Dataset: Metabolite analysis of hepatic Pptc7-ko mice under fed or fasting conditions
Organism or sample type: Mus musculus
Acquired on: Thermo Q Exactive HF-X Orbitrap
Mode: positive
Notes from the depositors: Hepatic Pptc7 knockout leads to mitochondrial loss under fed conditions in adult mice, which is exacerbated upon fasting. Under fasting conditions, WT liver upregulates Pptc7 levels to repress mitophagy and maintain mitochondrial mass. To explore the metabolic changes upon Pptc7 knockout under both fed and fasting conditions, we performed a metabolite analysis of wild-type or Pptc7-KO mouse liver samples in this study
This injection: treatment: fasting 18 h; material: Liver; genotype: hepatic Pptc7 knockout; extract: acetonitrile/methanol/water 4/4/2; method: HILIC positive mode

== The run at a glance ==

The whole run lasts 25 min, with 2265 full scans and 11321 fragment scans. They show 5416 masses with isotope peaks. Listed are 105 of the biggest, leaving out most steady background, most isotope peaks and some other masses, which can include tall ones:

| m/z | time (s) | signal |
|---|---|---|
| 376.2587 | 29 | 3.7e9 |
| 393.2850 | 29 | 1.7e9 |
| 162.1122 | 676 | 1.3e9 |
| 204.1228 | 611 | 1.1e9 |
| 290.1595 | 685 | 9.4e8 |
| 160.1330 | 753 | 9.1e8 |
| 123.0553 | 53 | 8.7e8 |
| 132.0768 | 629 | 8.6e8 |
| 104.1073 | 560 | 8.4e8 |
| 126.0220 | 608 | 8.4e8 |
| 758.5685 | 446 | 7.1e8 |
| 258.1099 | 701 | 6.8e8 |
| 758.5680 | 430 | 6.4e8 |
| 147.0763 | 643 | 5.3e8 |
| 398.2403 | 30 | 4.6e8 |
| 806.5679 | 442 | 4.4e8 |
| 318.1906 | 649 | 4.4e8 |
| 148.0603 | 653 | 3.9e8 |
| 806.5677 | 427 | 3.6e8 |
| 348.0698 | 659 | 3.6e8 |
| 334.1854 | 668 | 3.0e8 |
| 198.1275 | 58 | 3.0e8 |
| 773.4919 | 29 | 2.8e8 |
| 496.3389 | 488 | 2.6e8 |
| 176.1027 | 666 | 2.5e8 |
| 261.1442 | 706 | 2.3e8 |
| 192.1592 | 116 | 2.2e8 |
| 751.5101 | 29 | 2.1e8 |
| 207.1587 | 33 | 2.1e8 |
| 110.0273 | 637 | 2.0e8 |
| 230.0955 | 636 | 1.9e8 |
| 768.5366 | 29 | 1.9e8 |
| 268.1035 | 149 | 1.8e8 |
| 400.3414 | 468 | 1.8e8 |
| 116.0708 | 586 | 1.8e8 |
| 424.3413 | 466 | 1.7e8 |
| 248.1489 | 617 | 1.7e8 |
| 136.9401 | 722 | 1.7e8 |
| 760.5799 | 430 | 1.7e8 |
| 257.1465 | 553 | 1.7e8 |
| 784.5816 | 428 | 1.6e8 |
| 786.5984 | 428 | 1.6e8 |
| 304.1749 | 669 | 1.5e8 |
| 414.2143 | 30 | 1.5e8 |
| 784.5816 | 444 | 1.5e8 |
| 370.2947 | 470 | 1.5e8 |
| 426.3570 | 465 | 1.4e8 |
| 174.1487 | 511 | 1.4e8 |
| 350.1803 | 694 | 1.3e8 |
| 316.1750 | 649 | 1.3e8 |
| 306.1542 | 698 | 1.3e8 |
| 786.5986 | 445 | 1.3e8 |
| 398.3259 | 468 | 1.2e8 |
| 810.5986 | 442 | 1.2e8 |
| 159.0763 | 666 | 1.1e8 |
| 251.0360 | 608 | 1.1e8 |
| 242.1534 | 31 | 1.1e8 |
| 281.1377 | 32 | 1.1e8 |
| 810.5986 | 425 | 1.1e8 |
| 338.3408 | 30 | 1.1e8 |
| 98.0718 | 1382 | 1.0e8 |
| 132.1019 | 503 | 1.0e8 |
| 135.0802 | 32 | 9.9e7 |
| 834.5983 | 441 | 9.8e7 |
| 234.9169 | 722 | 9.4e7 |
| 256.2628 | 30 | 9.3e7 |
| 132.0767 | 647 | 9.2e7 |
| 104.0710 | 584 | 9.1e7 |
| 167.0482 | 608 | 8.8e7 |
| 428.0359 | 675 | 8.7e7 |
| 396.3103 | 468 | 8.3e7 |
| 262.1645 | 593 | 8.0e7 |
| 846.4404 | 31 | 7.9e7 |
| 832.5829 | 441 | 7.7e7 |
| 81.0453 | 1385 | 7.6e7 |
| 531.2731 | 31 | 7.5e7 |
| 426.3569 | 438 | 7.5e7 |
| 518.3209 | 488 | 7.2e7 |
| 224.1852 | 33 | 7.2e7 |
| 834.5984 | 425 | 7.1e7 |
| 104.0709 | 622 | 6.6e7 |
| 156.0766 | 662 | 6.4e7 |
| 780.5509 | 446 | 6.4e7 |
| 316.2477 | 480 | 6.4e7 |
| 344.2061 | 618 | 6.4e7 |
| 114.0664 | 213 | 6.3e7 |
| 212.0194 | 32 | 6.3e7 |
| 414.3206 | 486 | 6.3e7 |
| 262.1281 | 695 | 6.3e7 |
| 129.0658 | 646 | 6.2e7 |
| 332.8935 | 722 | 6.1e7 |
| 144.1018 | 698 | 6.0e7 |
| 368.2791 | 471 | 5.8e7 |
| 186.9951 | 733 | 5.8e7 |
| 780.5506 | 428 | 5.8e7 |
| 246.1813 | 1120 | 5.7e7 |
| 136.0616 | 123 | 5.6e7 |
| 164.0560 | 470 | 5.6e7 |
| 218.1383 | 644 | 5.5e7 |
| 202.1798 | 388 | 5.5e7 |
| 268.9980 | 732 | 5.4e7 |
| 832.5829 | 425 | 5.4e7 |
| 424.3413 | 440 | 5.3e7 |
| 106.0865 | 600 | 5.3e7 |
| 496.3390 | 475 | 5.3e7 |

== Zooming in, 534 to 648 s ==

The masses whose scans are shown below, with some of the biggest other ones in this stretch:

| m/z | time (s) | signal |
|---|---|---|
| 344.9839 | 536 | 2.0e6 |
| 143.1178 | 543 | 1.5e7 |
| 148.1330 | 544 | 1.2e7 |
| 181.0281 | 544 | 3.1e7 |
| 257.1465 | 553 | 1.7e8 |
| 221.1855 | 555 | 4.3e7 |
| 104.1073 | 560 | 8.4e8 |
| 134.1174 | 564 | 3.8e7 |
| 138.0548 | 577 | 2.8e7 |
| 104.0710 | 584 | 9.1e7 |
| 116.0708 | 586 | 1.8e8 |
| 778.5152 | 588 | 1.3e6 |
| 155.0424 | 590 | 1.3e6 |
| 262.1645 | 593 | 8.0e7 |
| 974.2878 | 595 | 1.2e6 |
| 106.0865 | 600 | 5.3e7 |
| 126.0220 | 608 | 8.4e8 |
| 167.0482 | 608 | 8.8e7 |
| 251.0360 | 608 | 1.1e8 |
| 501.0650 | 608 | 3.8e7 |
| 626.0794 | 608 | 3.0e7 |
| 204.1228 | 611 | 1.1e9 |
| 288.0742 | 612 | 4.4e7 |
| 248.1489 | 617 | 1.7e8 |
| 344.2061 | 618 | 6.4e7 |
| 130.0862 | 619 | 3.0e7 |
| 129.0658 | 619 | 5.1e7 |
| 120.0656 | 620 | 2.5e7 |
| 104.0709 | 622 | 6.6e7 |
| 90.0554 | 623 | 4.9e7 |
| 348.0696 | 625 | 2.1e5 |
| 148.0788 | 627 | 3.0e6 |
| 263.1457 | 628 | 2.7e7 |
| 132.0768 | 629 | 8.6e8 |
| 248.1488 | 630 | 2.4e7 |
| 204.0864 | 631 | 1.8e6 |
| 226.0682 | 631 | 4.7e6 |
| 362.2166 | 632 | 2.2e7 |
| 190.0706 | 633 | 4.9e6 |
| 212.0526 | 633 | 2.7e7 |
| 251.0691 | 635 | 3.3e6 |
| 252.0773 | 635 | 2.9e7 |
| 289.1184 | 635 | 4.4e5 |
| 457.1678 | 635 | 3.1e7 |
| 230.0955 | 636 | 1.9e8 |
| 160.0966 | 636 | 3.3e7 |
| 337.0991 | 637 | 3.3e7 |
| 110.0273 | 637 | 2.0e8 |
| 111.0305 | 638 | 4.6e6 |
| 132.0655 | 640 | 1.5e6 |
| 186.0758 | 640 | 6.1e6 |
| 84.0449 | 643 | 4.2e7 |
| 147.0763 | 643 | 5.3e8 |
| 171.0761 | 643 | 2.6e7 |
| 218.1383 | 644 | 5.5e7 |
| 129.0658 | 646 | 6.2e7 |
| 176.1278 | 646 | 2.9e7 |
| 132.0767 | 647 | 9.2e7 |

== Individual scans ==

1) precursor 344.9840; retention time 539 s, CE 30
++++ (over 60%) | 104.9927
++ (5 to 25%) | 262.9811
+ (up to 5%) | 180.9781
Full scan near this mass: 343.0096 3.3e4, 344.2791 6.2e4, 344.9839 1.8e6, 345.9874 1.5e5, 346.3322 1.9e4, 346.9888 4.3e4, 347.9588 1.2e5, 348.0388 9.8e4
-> Candidate ion formulas, none certain: C7H7N4NaO9P+ 0.16. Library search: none.

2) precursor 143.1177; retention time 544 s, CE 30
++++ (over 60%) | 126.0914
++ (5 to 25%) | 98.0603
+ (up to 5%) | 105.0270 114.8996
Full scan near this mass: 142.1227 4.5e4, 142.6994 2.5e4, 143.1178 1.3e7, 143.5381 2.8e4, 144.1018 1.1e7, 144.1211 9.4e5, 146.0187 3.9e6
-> Likely formula C7H14N2O ([M+H]+, ion C7H15N2O+).
Possible structures for C7H14N2O [M+H]+ (probability):
- 20% 1-(3-aminopropyl)pyrrolidin-2-one, NCCCN1CCCC1=O
- 12% N-(3-aminopropyl)cyclopropanecarboxamide, NCCCNC(=O)C1CC1
- 3% 5-(aminomethyl)-1-ethylpyrrolidin-2-one, CCN1C(=O)CCC1CN
- 65% none of these
Fragment ions:
- 98.0603 = C5H8NO+ loss of C2H7N
- 126.0914 = C7H12NO+ loss of NH3

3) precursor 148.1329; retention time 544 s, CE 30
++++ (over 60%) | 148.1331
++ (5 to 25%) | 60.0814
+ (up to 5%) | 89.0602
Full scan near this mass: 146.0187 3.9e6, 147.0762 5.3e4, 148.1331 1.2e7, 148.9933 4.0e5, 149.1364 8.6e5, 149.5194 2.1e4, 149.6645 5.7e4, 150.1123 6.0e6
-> Composition C7H18NO2+; not identified further. Likely class: Organonitrogen compounds.
Possible structures for C7H18NO2 [M]+ (probability):
- 14% 2-(2-hydroxyethoxy)ethyl-trimethylazanium, C[N+](C)(C)CCOCCO
- 8% CC(O)C(O)C[N+](C)(C)C (in silico)
- 5% 2,4-dihydroxybutyl(trimethyl)azanium, C[N+](C)(C)CC(O)CCO
- 73% none of these
Fragment ions:
- 60.0814 = C3H10N+ loss of C4H8O2
- 148.1331 = C7H18NO2+ precursor

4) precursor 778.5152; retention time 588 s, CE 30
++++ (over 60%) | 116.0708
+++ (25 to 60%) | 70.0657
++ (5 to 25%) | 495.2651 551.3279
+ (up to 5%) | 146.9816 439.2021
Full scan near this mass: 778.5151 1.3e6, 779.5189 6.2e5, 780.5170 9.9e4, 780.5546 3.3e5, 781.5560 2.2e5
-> By mass alone: 116.0708 C5H10NO2+, 70.0657 C4H8N+. Formula: undetermined. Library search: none.

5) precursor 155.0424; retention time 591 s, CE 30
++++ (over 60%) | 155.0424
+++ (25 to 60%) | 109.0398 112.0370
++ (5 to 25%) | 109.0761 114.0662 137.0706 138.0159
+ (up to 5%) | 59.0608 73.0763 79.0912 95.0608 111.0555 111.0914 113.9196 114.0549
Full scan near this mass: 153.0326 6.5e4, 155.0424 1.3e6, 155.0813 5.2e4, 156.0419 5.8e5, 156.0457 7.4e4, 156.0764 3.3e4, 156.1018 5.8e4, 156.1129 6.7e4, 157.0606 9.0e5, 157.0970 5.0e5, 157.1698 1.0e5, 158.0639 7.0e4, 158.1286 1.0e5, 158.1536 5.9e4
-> Likely formula C4H8N2O3 ([M+Na]+, ion C4H8N2NaO3+).

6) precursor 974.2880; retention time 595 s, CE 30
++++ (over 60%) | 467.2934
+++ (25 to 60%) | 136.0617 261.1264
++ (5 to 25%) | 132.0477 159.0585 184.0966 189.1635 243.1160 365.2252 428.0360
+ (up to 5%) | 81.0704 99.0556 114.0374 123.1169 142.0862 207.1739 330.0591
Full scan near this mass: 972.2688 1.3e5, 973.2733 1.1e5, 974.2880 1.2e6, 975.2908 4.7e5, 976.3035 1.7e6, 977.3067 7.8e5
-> Likely formula C35H58N7O17P3S ([M+H]+, ion C35H59N7O17P3S+). Likely class: Fatty Acyls.
Fragment ions:
- 123.1169 = C9H15+
- 132.0477 = C5H10NOS+
- 136.0617 = C5H6N5+
- 159.0585 = C6H11N2OS+
- 189.1635 = C14H21+

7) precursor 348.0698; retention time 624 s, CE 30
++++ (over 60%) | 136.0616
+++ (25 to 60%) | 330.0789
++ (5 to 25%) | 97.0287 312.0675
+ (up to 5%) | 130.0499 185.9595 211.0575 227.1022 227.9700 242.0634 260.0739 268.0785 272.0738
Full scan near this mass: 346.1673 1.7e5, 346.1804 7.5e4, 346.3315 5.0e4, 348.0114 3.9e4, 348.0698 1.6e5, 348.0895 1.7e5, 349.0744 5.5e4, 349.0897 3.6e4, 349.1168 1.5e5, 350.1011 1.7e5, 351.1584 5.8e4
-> By mass alone: 136.0616 C5H6N5+, 97.0287 C5H5O2+. Formula: undetermined. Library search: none. The spectrum may be mixed.

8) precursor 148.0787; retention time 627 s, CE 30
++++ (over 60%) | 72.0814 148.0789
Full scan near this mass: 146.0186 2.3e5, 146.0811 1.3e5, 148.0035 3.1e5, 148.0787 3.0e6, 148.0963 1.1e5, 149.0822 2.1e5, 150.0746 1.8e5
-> Composition C6H14NOS+; not identified further.
Fragment ions:
- 72.0814 = C4H10N+ loss of C2H4OS
- 148.0789 = C6H14NOS+ precursor

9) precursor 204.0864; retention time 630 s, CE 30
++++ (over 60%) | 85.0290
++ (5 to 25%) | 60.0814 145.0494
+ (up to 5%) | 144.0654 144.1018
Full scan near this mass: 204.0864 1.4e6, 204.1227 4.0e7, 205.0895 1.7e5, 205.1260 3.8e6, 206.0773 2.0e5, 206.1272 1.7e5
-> Composition C8H14NO5+; not identified further.
Fragment ions:
- 60.0814 = C3H10N+ loss of C5H4O5
- 85.0290 = C4H5O2+ loss of C4H9NO3
- 144.0654 = C6H10NO3+ loss of C2H4O2
- 145.0494 = C6H9O4+ loss of C2H5NO

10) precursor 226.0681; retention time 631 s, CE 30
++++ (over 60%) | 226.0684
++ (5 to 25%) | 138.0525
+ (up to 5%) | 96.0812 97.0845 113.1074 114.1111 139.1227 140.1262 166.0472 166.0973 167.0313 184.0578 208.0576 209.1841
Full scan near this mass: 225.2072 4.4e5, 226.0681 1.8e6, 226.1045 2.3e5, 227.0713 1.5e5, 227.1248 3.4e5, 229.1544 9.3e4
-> Likely formula C8H13NO5 ([M+Na]+, ion C8H13NNaO5+). Likely class: Carboxylic acids and derivatives.
Fragment ions:
- 96.0812 = C6H10N+ loss of C2H3NaO5
- 138.0525 = C5H9NNaO2+ loss of C3H4O3
- 166.0472 = C6H9NNaO3+ loss of C2H4O2
- 167.0313 = C6H8NaO4+ loss of C2H5NO
- 184.0578 = C6H11NNaO4+ loss of C2H2O
- 208.0576 = C8H11NNaO4+ loss of H2O
- 226.0684 = C8H13NNaO5+ precursor

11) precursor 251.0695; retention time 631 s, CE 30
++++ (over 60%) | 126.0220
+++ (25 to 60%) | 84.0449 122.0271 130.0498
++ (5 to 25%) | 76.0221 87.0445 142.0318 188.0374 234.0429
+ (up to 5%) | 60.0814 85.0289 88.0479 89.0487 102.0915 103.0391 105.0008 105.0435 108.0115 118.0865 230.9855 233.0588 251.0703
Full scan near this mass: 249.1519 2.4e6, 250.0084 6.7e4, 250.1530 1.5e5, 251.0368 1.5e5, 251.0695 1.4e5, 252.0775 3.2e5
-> Tentatively gamma-Glutamylcysteine, NC(CCC(=O)NC(CS)C(=O)O)C(=O)O (C8H14N2O5S, [M+H]+). Likely class: Carboxylic acids and derivatives. The spectrum may be mixed.
Possible structures for C8H14N2O5S [M+H]+ (probability):
- 58% gamma-Glutamylcysteine, NC(CCC(=O)NC(CS)C(=O)O)C(=O)O
- 42% none of these
Fragment ions:
- 76.0221 = C2H6NS+ loss of C6H9NO5
- 84.0449 = C4H6NO+ loss of C4H9NO4S
- 87.0445 = C4H7O2+ loss of C4H8N2O3S
- 105.0008 = C3H5O2S+ loss of C5H10N2O3
- 122.0271 = C3H8NO2S+ loss of C5H7NO3
- 126.0220 = C2H8NO3S+ loss of C6H7NO2
- 130.0498 = C5H8NO3+ loss of C3H7NO2S
- 142.0318 = C6H8NOS+ loss of C2H7NO4
- 188.0374 = C7H10NO3S+ loss of CH5NO2
- 234.0429 = C8H12NO5S+ loss of NH3
- 251.0703 = C8H15N2O5S+ precursor

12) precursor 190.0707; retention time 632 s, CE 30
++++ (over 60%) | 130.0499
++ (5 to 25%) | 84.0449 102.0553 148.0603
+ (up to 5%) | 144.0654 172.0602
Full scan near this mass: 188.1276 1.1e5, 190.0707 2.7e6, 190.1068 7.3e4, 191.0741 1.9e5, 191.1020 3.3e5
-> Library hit: N-acetyl-dl-glutamic acid; C7H11NO5; [M+H]+; CC(O)=NC(CCC(=O)O)C(=O)O.
Fragment ions:
- 84.0449 = C4H6NO+ loss of C3H6O4
- 102.0553 = C4H8NO2+ loss of C3H4O3
- 130.0499 = C5H8NO3+ from *CC(N=C(C)O)C(=O)O
- 144.0654 = C6H10NO3+ loss of CH2O2
- 148.0603 = C5H10NO4+ loss of C2H2O
- 172.0602 = C7H10NO4+ loss of H2O

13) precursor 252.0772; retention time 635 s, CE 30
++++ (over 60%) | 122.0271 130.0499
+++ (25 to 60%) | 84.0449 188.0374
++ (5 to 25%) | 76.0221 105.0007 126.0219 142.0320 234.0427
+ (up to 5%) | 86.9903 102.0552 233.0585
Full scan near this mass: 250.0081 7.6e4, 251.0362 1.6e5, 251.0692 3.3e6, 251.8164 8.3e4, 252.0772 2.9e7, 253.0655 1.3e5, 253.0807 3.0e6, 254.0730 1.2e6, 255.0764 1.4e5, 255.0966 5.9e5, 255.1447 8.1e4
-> [M+Na]+ of C9H15N3O2S, probably Ergothioneine, C[N+](C)(C)C(Cc1cnc([S-])[nH]1)C(=O)O. Likely class: Carboxylic acids and derivatives. Another ion of the same compound would help confirm this.
Fragment ions:
- 76.0221 = C2H6NS+ loss of C7H9N2NaO2
- 84.0449 = C4H6NO+ loss of C5H9N2NaOS
- 105.0007 = C3H5O2S+ loss of C6H10N3Na
- 122.0271 = C3H8NO2S+ loss of C6H7N2Na
- 130.0499 = C6H7N2Na+•
- 142.0320 = C6H8NOS+ loss of C3H7N2NaO

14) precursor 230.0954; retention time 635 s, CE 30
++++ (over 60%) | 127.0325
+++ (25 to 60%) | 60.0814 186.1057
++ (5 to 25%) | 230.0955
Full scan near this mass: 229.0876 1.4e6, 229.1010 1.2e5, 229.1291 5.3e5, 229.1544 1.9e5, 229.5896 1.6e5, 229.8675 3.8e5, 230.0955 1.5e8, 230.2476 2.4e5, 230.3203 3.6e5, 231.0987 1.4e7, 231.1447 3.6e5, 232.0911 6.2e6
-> Elutes with scan 13, and together they fit one molecule, C9H15N3O2S, as [M+Na]+ there and [M+H]+ here. So this ion is probably C9H16N3O2S+.
Fragment ions:
- 60.0814 = C3H10N+ loss of C6H6N2O2S
- 127.0325 = C5H7N2S+ loss of C4H9NO2
- 186.1057 = C8H16N3S+ loss of CO2
- 230.0955 = C9H16N3O2S+ precursor

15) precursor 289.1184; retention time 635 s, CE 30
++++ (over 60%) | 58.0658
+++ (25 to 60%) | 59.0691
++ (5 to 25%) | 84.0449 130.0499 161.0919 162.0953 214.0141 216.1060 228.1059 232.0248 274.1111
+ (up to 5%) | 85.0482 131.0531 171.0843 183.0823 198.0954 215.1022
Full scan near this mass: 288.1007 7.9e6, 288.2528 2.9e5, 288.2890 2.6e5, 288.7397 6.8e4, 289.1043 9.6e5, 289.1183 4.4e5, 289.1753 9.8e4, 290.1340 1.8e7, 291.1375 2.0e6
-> By mass alone: 130.0499 C5H8NO3+, 84.0449 C4H6NO+. Formula: undetermined. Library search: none. The spectrum may be mixed.

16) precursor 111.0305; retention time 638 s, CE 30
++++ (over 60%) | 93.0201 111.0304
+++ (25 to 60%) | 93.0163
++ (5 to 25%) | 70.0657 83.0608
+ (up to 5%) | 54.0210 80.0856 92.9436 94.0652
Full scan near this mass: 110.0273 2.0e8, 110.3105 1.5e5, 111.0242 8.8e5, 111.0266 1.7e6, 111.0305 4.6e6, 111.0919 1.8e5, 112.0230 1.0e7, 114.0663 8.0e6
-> Composition C2H8NO2S+; not identified further. What was isolated is the M+1 isotope of that ion.

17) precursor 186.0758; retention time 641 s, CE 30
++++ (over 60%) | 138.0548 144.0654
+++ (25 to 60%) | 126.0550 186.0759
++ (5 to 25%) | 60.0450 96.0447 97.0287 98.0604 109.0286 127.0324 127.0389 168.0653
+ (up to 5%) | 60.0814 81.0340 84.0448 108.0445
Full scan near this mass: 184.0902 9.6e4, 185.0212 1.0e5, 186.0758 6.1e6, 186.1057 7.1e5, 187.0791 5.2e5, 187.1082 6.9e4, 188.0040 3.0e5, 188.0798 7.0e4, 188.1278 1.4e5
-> Composition C8H12NO4+; not identified further.
Fragment ions:
- 60.0450 = C2H6NO+ loss of C6H6O3
- 96.0447 = C5H6NO+ loss of C3H6O3
- 97.0287 = C5H5O2+ loss of C3H7NO2
- 98.0604 = C5H8NO+ loss of C3H4O3
- 109.0286 = C6H5O2+ loss of C2H7NO2
- 126.0550 = C6H8NO2+ loss of C2H4O2
- 127.0389 = C6H7O3+ loss of C2H5NO
- 138.0548 = C7H8NO2+ loss of CH4O2
- 144.0654 = C6H10NO3+ loss of C2H2O
- 168.0653 = C8H10NO3+ loss of H2O
- 186.0759 = C8H12NO4+ precursor

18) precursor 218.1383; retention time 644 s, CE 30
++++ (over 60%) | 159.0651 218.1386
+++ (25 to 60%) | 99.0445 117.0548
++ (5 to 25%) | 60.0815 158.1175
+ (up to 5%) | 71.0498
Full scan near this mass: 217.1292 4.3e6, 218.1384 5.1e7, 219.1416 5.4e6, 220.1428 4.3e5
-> Composition C10H20NO4+; not identified further.
Fragment ions:
- 60.0815 = C3H10N+ loss of C7H10O4
- 99.0445 = C5H7O2+ loss of C5H13NO2
- 117.0548 = C5H9O3+ loss of C5H11NO
- 158.1175 = C8H16NO2+ loss of C2H4O2
- 159.0651 = C7H11O4+ loss of C3H9N
- 218.1386 = C10H20NO4+ precursor

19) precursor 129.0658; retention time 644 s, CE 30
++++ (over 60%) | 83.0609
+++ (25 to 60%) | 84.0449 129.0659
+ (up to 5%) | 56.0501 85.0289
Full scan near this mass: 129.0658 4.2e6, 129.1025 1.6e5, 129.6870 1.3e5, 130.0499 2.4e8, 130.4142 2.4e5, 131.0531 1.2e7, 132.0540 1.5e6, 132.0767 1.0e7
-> Composition C5H9N2O2+; not identified further.
Fragment ions:
- 83.0609 = C4H7N2+ loss of CH2O2
- 84.0449 = C4H6NO+ loss of CH3NO
- 129.0659 = C5H9N2O2+ precursor

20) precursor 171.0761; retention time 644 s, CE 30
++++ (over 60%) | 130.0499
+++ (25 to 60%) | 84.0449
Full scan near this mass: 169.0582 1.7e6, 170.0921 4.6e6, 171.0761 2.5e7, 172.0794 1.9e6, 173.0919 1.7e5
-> Composition C7H11N2O3+; not identified further.
Fragment ions:
- 84.0449 = C4H6NO+ loss of C3H5NO2
- 130.0499 = C5H8NO3+ loss of C2H3N

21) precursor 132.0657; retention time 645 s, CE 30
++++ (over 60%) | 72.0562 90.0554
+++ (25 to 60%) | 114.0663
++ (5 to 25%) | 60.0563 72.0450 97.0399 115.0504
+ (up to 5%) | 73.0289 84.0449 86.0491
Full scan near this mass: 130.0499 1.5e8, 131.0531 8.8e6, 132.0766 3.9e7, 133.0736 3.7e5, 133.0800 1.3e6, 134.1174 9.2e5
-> Likely formula C5H9NO3 ([M+H]+, ion C5H10NO3+).
Possible structures for C5H9NO3 [M+H]+ (probability):
- 40% N-acetylalanine, CC(=O)NC(C)C(=O)O
- 16% N-Acetyl-beta-alanine, CC(=O)NCCC(=O)O
- 44% none of these
Fragment ions:
- 72.0450 = C3H6NO+ loss of C2H4O2
- 84.0449 = C4H6NO+ loss of CH4O2
- 90.0554 = C3H8NO2+ loss of C2H2O

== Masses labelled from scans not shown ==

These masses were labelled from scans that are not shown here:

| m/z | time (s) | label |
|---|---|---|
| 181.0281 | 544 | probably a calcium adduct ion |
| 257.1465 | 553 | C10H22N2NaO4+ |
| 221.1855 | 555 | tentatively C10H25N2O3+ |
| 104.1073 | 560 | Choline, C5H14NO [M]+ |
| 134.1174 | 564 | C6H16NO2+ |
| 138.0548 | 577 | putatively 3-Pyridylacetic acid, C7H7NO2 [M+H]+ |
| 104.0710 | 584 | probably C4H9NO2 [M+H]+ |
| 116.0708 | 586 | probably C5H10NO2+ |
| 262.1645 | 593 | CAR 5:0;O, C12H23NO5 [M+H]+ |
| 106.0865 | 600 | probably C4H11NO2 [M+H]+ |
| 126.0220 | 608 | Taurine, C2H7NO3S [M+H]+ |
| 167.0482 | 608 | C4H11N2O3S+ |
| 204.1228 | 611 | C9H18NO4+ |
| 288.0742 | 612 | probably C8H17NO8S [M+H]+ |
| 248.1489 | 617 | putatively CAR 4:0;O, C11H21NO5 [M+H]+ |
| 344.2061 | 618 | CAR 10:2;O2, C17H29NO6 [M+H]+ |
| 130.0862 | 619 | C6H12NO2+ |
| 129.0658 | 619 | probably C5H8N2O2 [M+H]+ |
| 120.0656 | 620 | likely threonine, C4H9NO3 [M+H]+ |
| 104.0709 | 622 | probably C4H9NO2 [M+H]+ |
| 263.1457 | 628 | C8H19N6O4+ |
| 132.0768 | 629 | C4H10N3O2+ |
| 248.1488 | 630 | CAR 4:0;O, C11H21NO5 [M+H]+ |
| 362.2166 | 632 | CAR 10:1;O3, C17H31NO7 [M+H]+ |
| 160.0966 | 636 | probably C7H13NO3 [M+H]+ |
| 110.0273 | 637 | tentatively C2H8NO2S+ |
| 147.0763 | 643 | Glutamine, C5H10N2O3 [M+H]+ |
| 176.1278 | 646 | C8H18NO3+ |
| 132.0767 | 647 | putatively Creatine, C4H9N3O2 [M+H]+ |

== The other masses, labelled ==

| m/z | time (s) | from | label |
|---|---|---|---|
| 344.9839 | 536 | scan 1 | unknown |
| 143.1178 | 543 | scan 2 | probably C7H14N2O [M+H]+ |
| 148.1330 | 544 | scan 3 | C7H18NO2+ |
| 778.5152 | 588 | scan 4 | unknown |
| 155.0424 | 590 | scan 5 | probably C4H8N2O3 [M+Na]+ |
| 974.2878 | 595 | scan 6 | probably C35H58N7O17P3S [M+H]+ |
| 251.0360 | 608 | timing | probably [2M+H]+ of the molecule that gives 126.0220 (Taurine) |
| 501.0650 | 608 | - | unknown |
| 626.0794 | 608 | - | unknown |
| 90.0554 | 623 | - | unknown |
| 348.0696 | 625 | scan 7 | unknown |
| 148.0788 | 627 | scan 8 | C6H14NOS+ |
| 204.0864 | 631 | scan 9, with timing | probably [M+H]+ of the molecule that gives 226.0682 (C8H13NO5) |
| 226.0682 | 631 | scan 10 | probably C8H13NO5 [M+Na]+ |
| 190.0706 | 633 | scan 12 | putatively N-acetyl-dl-glutamic acid, C7H11NO5 [M+H]+ |
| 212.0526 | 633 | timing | probably [M+Na]+ of the molecule that gives 190.0706 (putatively N-acetyl-dl-glutamic acid) |
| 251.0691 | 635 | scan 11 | tentatively gamma-Glutamylcysteine, C8H14N2O5S [M+H]+ (the spectrum may be mixed) |
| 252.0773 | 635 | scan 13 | likely Ergothioneine, C9H15N3O2S [M+Na]+ |
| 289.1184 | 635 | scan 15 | unknown |
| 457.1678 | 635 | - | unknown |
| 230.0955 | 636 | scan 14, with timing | probably [M+H]+ of the molecule that gives 252.0773 (likely Ergothioneine) |
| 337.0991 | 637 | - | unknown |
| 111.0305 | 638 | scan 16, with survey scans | probably an isotope peak of 110.0273 |
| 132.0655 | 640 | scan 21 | probably C5H9NO3 [M+H]+ |
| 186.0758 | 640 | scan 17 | C8H12NO4+ |
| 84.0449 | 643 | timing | probably an in-source fragment of the molecule that gives 171.0761 (C7H11N2O3+) |
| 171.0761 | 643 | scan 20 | C7H11N2O3+ |
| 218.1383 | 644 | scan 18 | C10H20NO4+ |
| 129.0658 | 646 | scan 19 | C5H9N2O2+ |

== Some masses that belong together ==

- At 608 s, 2 masses probably come from one molecule, Taurine (C2H7NO3S): 126.0220 [M+H]+ and 251.0360 [2M+H]+.
- At 631 s, 2 masses probably come from one molecule, C8H13NO5: 226.0682 [M+Na]+ and 204.0864 [M+H]+.
- At 633 s, 2 masses probably come from one molecule, putatively N-acetyl-dl-glutamic acid (C7H11NO5): 190.0706 [M+H]+ and 212.0526 [M+Na]+.
- At 635 s, 2 masses probably come from one molecule, likely Ergothioneine (C9H15N3O2S): 252.0773 [M+Na]+ and 230.0955 [M+H]+.